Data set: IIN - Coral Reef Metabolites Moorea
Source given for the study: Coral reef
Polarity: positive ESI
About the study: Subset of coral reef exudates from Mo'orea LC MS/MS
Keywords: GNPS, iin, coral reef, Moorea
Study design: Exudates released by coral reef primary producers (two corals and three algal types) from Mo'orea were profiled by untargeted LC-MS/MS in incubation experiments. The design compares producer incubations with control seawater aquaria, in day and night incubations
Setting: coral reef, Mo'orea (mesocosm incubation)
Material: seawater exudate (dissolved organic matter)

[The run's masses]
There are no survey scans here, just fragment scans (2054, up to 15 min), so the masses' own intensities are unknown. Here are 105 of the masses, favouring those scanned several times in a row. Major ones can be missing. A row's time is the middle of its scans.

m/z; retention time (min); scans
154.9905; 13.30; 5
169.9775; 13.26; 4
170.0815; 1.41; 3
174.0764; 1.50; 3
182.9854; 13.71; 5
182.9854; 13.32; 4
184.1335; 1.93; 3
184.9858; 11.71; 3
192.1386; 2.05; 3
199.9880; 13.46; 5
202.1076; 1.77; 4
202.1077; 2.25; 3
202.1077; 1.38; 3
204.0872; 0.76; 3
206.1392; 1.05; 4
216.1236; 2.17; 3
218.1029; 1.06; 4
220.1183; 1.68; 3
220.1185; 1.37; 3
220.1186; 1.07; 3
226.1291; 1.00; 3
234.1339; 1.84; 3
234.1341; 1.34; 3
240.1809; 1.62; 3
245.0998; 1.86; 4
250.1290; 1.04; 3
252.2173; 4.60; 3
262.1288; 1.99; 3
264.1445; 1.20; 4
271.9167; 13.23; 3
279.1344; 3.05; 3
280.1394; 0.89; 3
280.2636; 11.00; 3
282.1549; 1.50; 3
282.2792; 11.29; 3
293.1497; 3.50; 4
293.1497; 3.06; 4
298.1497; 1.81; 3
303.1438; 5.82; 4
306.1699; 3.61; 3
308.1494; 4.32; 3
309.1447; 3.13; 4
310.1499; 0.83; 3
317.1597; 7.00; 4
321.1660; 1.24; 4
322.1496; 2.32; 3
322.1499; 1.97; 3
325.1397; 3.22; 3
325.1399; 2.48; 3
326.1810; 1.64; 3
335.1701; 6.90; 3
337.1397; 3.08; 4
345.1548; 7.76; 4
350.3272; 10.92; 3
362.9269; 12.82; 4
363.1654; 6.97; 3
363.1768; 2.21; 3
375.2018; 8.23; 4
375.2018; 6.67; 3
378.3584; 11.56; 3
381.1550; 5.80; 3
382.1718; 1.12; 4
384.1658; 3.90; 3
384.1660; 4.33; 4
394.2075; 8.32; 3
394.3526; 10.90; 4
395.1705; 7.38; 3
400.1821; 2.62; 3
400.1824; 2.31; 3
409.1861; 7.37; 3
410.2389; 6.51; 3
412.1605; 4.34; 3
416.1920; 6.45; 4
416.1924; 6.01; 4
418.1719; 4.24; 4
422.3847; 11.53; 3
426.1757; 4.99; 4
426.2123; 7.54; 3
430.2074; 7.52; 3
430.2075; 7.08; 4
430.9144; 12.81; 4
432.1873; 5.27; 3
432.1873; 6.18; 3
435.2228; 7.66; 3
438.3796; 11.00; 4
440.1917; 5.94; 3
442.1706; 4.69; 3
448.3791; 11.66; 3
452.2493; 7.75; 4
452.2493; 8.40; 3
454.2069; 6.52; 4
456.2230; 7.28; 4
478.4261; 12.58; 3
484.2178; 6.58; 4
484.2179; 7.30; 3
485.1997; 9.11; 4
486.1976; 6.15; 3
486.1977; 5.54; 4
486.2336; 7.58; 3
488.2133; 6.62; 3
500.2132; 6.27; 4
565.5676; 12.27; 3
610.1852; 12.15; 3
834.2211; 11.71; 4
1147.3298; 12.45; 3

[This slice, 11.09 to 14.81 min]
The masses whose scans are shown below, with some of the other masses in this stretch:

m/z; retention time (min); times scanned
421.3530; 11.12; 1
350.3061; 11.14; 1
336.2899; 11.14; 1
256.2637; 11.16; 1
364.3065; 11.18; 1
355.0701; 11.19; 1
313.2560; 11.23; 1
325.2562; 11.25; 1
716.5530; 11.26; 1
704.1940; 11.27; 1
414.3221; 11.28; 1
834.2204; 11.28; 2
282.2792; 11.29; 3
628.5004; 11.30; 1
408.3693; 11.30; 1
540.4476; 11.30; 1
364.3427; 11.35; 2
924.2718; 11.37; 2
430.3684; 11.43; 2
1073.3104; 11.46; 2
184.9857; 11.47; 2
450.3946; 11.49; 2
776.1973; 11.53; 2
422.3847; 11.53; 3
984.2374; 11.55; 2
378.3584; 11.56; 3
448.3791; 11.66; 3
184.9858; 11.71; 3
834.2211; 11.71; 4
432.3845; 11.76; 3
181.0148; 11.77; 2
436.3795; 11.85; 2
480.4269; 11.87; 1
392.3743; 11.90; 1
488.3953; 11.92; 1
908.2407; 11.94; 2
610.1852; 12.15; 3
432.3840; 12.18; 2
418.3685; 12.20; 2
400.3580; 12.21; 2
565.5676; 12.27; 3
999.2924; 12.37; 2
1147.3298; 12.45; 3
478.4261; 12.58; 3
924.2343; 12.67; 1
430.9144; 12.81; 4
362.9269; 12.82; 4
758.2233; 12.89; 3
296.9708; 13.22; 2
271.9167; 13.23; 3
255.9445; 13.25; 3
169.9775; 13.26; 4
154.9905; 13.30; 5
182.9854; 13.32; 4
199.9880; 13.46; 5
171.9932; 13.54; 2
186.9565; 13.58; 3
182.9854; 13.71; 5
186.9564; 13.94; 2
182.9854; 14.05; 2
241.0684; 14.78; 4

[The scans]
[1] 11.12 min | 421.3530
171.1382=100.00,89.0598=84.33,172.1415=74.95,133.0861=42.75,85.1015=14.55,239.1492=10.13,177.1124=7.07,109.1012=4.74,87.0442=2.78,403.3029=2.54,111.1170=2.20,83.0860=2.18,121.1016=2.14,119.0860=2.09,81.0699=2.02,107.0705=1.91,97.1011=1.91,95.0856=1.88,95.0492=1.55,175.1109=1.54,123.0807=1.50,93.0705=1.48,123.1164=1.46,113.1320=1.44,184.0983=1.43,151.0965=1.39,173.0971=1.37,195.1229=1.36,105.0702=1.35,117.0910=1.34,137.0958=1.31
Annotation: Likely formula C23H48O6 ([M+H]+, ion C23H49O6+). (p = 0.75).
Ranked candidates for C23H48O6 [M+H]+: 2-[2-[2-[2-(2-tridecoxyethoxy)ethoxy]ethoxy]ethoxy]ethanol, CCCCCCCCCCCCCOCCOCCOCCOCCOCCO: 0.26; none of these: 0.74
Peak formulas, by exact mass: 85.1015: C6H13+; 109.1012: C8H13+; 171.1382: C10H19O2+; 239.1492: C10H23O6+

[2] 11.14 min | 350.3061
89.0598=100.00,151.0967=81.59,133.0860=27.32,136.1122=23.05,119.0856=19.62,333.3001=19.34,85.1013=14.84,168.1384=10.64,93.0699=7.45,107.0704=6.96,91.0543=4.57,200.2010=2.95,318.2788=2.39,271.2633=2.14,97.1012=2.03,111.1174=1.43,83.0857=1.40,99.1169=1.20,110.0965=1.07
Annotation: Low-mass fragments fit 168.1384 C10H18NO+, 136.1122 C9H14N+, 133.0860 C6H13O3+, 119.0856 C9H11+, 107.0704 C4H11O3+, 93.0699 C7H9+, 89.0598 C4H9O2+, 85.1013 C6H13+. Possible markers: 133.0860 (polyethylene glycol unit), 89.0598 (polyethylene glycol unit).

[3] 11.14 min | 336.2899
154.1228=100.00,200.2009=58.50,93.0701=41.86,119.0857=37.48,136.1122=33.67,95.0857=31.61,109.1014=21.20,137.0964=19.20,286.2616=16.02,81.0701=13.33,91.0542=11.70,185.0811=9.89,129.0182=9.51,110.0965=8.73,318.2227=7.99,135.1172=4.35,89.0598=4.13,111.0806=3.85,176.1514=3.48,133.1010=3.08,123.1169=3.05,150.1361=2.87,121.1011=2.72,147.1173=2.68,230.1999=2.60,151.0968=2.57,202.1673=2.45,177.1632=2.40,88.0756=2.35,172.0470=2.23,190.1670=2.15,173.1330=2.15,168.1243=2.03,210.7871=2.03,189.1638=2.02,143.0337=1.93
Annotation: Best ion formula, uncertain: C21H38NO2+. (p = 0.80).
Peak formulas, by exact mass: 81.0701: C6H9+; 91.0542: C7H7+; 93.0701: C7H9+; 95.0857: C7H11+; 109.1014: C8H13+; 110.0965: C7H12N+; 119.0857: C9H11+; 135.1172: C10H15+; 136.1122: C9H14N+; 137.0964: C9H13O+; 154.1228: C9H16NO+; 200.2009: C12H26NO+

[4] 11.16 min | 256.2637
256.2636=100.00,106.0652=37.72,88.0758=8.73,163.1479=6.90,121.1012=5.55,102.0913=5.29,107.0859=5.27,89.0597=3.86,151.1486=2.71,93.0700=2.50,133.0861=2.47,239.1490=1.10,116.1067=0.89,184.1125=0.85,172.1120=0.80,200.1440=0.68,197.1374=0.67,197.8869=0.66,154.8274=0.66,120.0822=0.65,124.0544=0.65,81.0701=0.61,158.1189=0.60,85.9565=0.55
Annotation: Likely formula C16H33NO ([M+H]+, ion C16H34NO+).

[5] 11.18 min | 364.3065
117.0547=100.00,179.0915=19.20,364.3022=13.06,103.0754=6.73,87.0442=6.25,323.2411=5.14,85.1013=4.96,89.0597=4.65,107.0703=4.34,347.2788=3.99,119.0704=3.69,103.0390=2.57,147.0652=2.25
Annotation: Tentatively methyl 2-[2-(2-dodecoxyethoxy)ethoxy]acetate, CCCCCCCCCCCCOCCOCCOCC(=O)OC or a related isomer (C19H38O5, [M+NH4]+). (p = 0.55).
Peak formulas, by exact mass: 85.1013: C6H13+; 87.0442: C4H7O2+; 103.0754: C5H11O2+; 107.0703: C4H11O3+; 117.0547: C5H9O3+; 179.0915: C7H15O5+; 364.3022: precursor

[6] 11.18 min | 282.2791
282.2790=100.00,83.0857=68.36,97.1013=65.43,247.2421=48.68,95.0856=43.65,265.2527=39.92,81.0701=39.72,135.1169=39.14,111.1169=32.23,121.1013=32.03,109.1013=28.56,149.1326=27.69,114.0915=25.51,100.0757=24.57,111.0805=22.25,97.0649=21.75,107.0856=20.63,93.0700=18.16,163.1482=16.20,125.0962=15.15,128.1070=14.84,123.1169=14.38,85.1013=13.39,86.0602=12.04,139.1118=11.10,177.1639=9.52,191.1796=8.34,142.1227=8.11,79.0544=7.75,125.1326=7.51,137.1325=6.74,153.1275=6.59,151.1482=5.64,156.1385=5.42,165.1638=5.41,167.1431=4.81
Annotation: A weak lead: FA 18:1 amide, C18H35NO, [M+H]+. (p = 0.52).
Peak formulas, by exact mass: 79.0544: C6H7+; 81.0701: C6H9+; 83.0857: C6H11+; 85.1013: C6H13+; 86.0602: C4H8NO+; 93.0700: C7H9+; 95.0856: C7H11+; 97.0649: C6H9O+; 97.1013: C7H13+; 100.0757: C5H10NO+; 107.0856: C8H11+; 109.1013: C8H13+; 111.0805: C7H11O+; 111.1169: C8H15+; 114.0915: C6H12NO+; 121.1013: C9H13+; 123.1169: C9H15+; 125.0962: C8H13O+; 125.1326: C9H17+; 128.1070: C7H14NO+; 135.1169: C10H15+; 137.1325: C10H17+; 139.1118: C9H15O+; 142.1227: C8H16NO+; 149.1326: C11H17+; 151.1482: C11H19+; 153.1275: C10H17O+; 156.1385: C9H18NO+; 165.1638: C12H21+; 167.1431: C11H19O+; 247.2421: C18H31+ loss of H2O + NH3; 265.2527: C18H33O+ loss of NH3; 282.2790: precursor

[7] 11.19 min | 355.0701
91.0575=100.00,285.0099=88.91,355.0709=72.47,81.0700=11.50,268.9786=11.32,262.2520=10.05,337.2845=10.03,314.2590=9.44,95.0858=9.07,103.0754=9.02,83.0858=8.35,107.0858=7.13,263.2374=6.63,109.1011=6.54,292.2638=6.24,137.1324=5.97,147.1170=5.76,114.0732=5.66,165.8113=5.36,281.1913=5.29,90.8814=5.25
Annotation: Low-mass fragments fit 147.1170 C11H15+, 137.1324 C10H17+, 109.1011 C8H13+, 107.0858 C8H11+, 103.0754 C5H11O2+, 95.0858 C7H11+, 83.0858 C6H11+, 81.0700 C6H9+.

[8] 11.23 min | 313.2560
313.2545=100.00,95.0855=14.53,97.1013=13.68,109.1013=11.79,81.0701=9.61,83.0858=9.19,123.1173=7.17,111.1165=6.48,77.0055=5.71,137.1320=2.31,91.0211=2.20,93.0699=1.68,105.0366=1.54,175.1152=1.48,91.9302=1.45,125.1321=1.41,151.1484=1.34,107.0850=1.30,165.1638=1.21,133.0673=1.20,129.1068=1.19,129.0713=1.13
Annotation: Best ion formula, uncertain: C19H37OS+. (p = 0.85).
Peak formulas, by exact mass: 77.0055: C2H5OS+; 81.0701: C6H9+; 83.0858: C6H11+; 91.0211: C3H7OS+; 93.0699: C7H9+; 95.0855: C7H11+; 97.1013: C7H13+; 105.0366: C4H9OS+; 107.0850: C8H11+; 109.1013: C8H13+; 111.1165: C8H15+; 123.1173: C9H15+; 125.1321: C9H17+; 137.1320: C10H17+; 151.1484: C11H19+; 165.1638: C12H21+; 175.1152: C9H19OS+; 313.2545: precursor

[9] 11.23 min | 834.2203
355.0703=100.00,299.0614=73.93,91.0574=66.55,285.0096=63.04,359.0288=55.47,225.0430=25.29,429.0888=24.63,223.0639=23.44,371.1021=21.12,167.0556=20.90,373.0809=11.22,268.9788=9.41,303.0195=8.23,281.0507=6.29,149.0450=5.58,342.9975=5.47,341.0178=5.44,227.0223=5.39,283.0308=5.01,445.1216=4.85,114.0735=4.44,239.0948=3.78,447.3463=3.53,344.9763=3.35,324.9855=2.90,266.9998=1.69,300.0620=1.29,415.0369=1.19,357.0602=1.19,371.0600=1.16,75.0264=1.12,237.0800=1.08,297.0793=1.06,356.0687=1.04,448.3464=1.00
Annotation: Likely siloxane background ion. (p = 0.95)

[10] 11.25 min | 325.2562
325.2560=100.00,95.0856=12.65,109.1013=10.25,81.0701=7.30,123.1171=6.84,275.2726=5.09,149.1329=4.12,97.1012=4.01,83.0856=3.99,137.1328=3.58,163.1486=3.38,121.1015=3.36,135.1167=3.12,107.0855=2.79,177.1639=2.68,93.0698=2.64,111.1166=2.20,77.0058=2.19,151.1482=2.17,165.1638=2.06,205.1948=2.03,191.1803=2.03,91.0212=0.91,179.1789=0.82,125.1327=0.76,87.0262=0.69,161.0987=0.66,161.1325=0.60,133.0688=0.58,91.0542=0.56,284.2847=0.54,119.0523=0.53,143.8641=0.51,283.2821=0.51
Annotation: Best ion formula, uncertain: C20H37OS+. (p = 0.53).
Peak formulas, by exact mass: 77.0058: C2H5OS+; 81.0701: C6H9+; 83.0856: C6H11+; 87.0262: C4H7S+; 91.0212: C3H7OS+; 91.0542: C7H7+; 93.0698: C7H9+; 95.0856: C7H11+; 97.1012: C7H13+; 107.0855: C8H11+; 109.1013: C8H13+; 111.1166: C8H15+; 119.0523: C5H11OS+; 121.1015: C9H13+; 123.1171: C9H15+; 125.1327: C9H17+; 133.0688: C6H13OS+; 135.1167: C10H15+; 137.1328: C10H17+; 149.1329: C11H17+; 151.1482: C11H19+; 161.0987: C8H17OS+; 161.1325: C12H17+; 163.1486: C12H19+; 165.1638: C12H21+; 177.1639: C13H21+; 179.1789: C13H23+; 191.1803: C14H23+; 205.1948: C15H25+; 275.2726: C20H35+ loss of H2OS; 325.2560: precursor

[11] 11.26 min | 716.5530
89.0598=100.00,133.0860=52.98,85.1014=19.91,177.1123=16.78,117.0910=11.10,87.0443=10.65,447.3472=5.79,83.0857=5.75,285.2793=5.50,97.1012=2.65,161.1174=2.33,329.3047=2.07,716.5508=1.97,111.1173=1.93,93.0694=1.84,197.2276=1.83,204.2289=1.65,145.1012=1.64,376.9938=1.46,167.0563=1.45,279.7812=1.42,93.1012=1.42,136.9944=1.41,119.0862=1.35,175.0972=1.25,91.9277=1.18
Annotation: Tentatively CCCCCCCCCCCCCCOCCOCCOCCOCCOCCOCCOCCOCCOCCOCCOCCO or a related isomer (C36H74O12, [M+NH4]+). (p = 0.69). Class: Organooxygen compounds.
Peak formulas, by exact mass: 83.0857: C6H11+; 85.1014: C6H13+; 87.0443: C4H7O2+; 89.0598: C4H9O2+; 117.0910: C6H13O2+; 133.0860: C6H13O3+; 177.1123: C8H17O4+; 285.2793: C18H37O2+; 716.5508: precursor

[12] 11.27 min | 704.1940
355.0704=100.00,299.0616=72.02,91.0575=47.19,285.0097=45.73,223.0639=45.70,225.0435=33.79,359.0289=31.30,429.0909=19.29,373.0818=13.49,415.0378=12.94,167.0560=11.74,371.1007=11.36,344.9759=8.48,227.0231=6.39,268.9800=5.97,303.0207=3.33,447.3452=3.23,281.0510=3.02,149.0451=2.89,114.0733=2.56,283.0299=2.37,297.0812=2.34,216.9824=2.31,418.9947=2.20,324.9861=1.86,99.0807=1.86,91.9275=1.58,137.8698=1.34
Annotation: Likely siloxane background ion. (p = 0.95)

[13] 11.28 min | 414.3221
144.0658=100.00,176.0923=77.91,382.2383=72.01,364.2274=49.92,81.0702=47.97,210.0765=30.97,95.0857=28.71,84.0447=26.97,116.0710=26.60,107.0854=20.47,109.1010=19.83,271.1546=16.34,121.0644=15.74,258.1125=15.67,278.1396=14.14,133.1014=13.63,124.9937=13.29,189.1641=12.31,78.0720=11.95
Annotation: Likely formula C23H43NO5 ([M+H]+, ion C23H44NO5+). (p = 0.73).
Peak formulas, by exact mass: 81.0702: C6H9+; 84.0447: C4H6NO+; 95.0857: C7H11+; 107.0854: C8H11+; 109.1010: C8H13+; 116.0710: C5H10NO2+; 121.0644: C8H9O+; 133.1014: C10H13+; 144.0658: C6H10NO3+; 176.0923: C7H14NO4+; 189.1641: C14H21+; 271.1546: C14H23O5+

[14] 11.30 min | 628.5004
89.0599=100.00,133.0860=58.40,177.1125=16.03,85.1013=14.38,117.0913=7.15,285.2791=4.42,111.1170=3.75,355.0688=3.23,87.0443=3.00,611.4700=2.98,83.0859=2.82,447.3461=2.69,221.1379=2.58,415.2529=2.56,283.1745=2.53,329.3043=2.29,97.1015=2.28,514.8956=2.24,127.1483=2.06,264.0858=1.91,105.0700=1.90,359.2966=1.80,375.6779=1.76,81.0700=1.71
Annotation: Tentatively CCCCCCCCCCCCCCOCCOCCOCCOCCOCCOCCOCCOCCOCCO or a related isomer (C32H66O10, [M+NH4]+). (p = 0.69). Class: Organooxygen compounds.
Peak formulas, by exact mass: 85.1013: C6H13+; 89.0599: C4H9O2+; 117.0913: C6H13O2+; 133.0860: C6H13O3+; 177.1125: C8H17O4+; 285.2791: C18H37O2+

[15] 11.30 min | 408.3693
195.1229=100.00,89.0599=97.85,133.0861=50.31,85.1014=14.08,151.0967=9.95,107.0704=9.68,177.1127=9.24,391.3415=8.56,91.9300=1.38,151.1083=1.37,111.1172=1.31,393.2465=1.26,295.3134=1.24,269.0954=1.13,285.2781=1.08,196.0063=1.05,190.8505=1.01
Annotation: Low-mass fragments fit 151.0967 C6H15O4+, 133.0861 C6H13O3+, 107.0704 C4H11O3+, 89.0599 C4H9O2+, 85.1014 C6H13+. Possible markers: 133.0861 (polyethylene glycol unit), 89.0599 (polyethylene glycol unit).

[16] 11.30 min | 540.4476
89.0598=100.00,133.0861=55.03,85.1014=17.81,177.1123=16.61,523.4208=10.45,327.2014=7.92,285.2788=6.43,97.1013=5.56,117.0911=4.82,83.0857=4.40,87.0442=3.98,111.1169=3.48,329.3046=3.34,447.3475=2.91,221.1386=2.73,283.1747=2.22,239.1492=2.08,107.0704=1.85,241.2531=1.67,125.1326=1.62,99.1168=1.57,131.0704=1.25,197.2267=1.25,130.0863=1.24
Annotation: Tentatively CCCCCCCCCCCCCCOCCOCCOCCOCCOCCOCCOCCO or a related isomer (C28H58O8, [M+NH4]+). (p = 0.53). Class: Organooxygen compounds.
Peak formulas, by exact mass: 83.0857: C6H11+; 85.1014: C6H13+; 97.1013: C7H13+; 117.0911: C6H13O2+; 285.2788: C18H37O2+; 327.2014: C14H31O8+; 523.4208: C28H59O8+ loss of NH3

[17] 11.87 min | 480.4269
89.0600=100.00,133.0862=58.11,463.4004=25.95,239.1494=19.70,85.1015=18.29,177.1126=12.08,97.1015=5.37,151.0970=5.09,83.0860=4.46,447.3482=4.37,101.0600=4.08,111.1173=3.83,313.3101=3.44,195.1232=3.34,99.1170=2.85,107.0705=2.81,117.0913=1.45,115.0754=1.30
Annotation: Tentatively 2-[2-[2-[2-(2-hexadecoxyethoxy)ethoxy]ethoxy]ethoxy]ethanol, CCCCCCCCCCCCCCCCOCCOCCOCCOCCOCCO or a related isomer (C26H54O6, [M+NH4]+). (p = 0.69). Class: Organooxygen compounds.
Peak formulas, by exact mass: 83.0860: C6H11+; 85.1015: C6H13+; 97.1015: C7H13+; 101.0600: C5H9O2+; 151.0970: C6H15O4+; 239.1494: C10H23O6+; 463.4004: C26H55O6+ loss of NH3

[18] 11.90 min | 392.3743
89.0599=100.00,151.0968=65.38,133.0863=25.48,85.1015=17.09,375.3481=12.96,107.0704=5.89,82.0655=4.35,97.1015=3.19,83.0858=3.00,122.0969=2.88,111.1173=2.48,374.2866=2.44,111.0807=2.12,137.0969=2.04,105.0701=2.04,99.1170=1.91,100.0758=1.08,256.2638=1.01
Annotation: Likely 2-[2-(2-hexadecoxyethoxy)ethoxy]ethanol, CCCCCCCCCCCCCCCCOCCOCCOCCO or a close isomer (C22H46O4, [M+NH4]+). (p = 0.71). Class: Organooxygen compounds.
Peak formulas, by exact mass: 85.1015: C6H13+; 107.0704: C4H11O3+; 151.0968: C6H15O4+; 375.3481: C22H47O4+ loss of NH3

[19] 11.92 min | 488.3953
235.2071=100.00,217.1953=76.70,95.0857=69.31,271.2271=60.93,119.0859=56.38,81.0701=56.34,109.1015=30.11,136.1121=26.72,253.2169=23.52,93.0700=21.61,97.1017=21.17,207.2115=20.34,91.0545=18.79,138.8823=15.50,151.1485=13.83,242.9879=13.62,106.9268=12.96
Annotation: Best ion formula, uncertain: C27H54NO6+. (p = 0.65).
Peak formulas, by exact mass: 81.0701: C6H9+; 91.0545: C7H7+; 93.0700: C7H9+; 95.0857: C7H11+; 97.1017: C7H13+; 109.1015: C8H13+; 119.0859: C9H11+; 136.1121: C9H14N+; 151.1485: C11H19+; 207.2115: C15H27+; 217.1953: C16H25+; 253.2169: C16H29O2+; 271.2271: C16H31O3+

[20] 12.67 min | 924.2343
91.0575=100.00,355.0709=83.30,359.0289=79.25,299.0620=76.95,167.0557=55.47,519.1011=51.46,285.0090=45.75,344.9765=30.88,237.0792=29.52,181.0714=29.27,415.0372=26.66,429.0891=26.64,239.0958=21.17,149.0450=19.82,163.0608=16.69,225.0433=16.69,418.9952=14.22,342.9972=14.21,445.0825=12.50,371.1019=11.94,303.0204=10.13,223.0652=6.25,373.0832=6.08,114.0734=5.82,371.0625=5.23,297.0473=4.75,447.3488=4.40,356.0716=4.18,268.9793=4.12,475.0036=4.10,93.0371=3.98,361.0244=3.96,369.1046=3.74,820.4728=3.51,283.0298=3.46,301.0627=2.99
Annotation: Likely siloxane background ion. (p = 0.95)

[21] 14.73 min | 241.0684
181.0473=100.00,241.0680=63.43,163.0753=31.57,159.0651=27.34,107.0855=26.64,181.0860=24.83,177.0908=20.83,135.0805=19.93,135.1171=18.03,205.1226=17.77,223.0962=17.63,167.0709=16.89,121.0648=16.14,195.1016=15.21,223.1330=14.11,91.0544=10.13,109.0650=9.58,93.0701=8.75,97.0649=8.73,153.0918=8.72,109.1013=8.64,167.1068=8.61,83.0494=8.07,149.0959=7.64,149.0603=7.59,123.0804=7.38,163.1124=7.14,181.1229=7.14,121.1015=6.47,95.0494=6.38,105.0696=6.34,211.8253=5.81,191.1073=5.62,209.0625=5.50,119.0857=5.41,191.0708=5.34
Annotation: Tentatively triacetin, CC(=O)OCC(COC(C)=O)OC(C)=O or a related isomer (C9H14O6, [M+Na]+). (p = 0.62).
Peak formulas, by exact mass: 83.0494: C5H7O+; 91.0544: C7H7+; 93.0701: C7H9+; 95.0494: C6H7O+; 97.0649: C6H9O+; 105.0696: C8H9+; 109.0650: C7H9O+; 121.0648: C8H9O+; 123.0804: C8H11O+; 149.0603: C9H9O2+; 159.0651: C7H11O4+ loss of C2H3NaO2; 167.0709: C9H11O3+; 181.0473: C7H10NaO4+ loss of C2H4O2; 241.0680: precursor

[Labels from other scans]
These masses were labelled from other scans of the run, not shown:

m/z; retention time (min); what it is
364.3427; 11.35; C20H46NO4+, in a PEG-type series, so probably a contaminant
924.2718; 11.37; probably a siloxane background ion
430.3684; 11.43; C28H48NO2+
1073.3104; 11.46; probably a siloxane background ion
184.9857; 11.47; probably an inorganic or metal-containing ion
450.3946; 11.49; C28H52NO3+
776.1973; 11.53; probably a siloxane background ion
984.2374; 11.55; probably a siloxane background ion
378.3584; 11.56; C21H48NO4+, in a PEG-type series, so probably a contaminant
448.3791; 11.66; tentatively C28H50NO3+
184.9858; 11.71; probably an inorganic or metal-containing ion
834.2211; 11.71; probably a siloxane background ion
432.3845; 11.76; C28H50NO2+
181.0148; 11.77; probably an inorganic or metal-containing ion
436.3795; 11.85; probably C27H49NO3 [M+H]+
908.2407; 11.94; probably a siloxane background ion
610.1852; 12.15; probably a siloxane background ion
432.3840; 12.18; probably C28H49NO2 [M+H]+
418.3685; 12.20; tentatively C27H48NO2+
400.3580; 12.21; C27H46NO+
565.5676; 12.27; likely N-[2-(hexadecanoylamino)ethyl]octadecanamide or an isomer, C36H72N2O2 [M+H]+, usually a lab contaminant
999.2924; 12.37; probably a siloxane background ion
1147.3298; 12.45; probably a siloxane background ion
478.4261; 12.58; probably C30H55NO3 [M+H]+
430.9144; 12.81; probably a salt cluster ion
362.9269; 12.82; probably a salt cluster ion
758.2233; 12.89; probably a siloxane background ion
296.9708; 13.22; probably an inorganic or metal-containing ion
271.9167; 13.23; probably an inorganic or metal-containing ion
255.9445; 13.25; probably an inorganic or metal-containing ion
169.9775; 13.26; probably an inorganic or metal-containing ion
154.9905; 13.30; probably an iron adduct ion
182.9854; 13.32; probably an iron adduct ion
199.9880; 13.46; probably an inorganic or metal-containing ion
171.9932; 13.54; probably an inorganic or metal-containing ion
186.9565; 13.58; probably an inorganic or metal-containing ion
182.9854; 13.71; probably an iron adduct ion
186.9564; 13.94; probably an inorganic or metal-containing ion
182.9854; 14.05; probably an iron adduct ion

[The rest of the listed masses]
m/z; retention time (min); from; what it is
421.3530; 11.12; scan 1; probably C23H48O6 [M+H]+
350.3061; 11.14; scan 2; unknown
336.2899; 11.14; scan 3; tentatively C21H38NO2+
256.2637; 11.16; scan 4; probably C16H33NO [M+H]+
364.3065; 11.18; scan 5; tentatively methyl 2-[2-(2-dodecoxyethoxy)ethoxy]acetate or an isomer, C19H38O5 [M+NH4]+, usually a lab contaminant
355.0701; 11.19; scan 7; unknown
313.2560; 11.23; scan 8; tentatively C19H37OS+
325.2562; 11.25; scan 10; tentatively C20H37OS+
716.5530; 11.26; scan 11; tentatively CCCCCCCCCCCCCCOCCOCCOCCOCCOCCOCCOCCOCCOCCOCCOCCO or an isomer, C36H74O12 [M+NH4]+, usually a lab contaminant
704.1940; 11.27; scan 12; probably a siloxane background ion
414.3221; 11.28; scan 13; probably C23H43NO5 [M+H]+
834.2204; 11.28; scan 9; probably a siloxane background ion
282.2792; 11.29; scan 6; tentatively FA 18:1 amide, C18H35NO [M+H]+, usually a lab contaminant
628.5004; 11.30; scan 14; tentatively CCCCCCCCCCCCCCOCCOCCOCCOCCOCCOCCOCCOCCOCCO or an isomer, C32H66O10 [M+NH4]+, usually a lab contaminant
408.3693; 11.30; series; likely a PEG-type polymer or detergent, one of a series with steps of C2H4O
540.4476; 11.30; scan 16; tentatively CCCCCCCCCCCCCCOCCOCCOCCOCCOCCOCCOCCO or an isomer, C28H58O8 [M+NH4]+, usually a lab contaminant
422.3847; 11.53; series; likely a PEG-type polymer or detergent, one of a series with steps of C2H4O
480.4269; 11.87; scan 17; tentatively 2-[2-[2-[2-(2-hexadecoxyethoxy)ethoxy]ethoxy]ethoxy]ethanol or an isomer, C26H54O6 [M+NH4]+, usually a lab contaminant
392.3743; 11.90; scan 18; likely 2-[2-(2-hexadecoxyethoxy)ethoxy]ethanol or an isomer, C22H46O4 [M+NH4]+, usually a lab contaminant
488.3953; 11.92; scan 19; tentatively C27H54NO6+
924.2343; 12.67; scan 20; probably a siloxane background ion
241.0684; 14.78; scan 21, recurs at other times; tentatively triacetin or an isomer, C9H14O6 [M+Na]+ (perhaps background, or a peak's tail)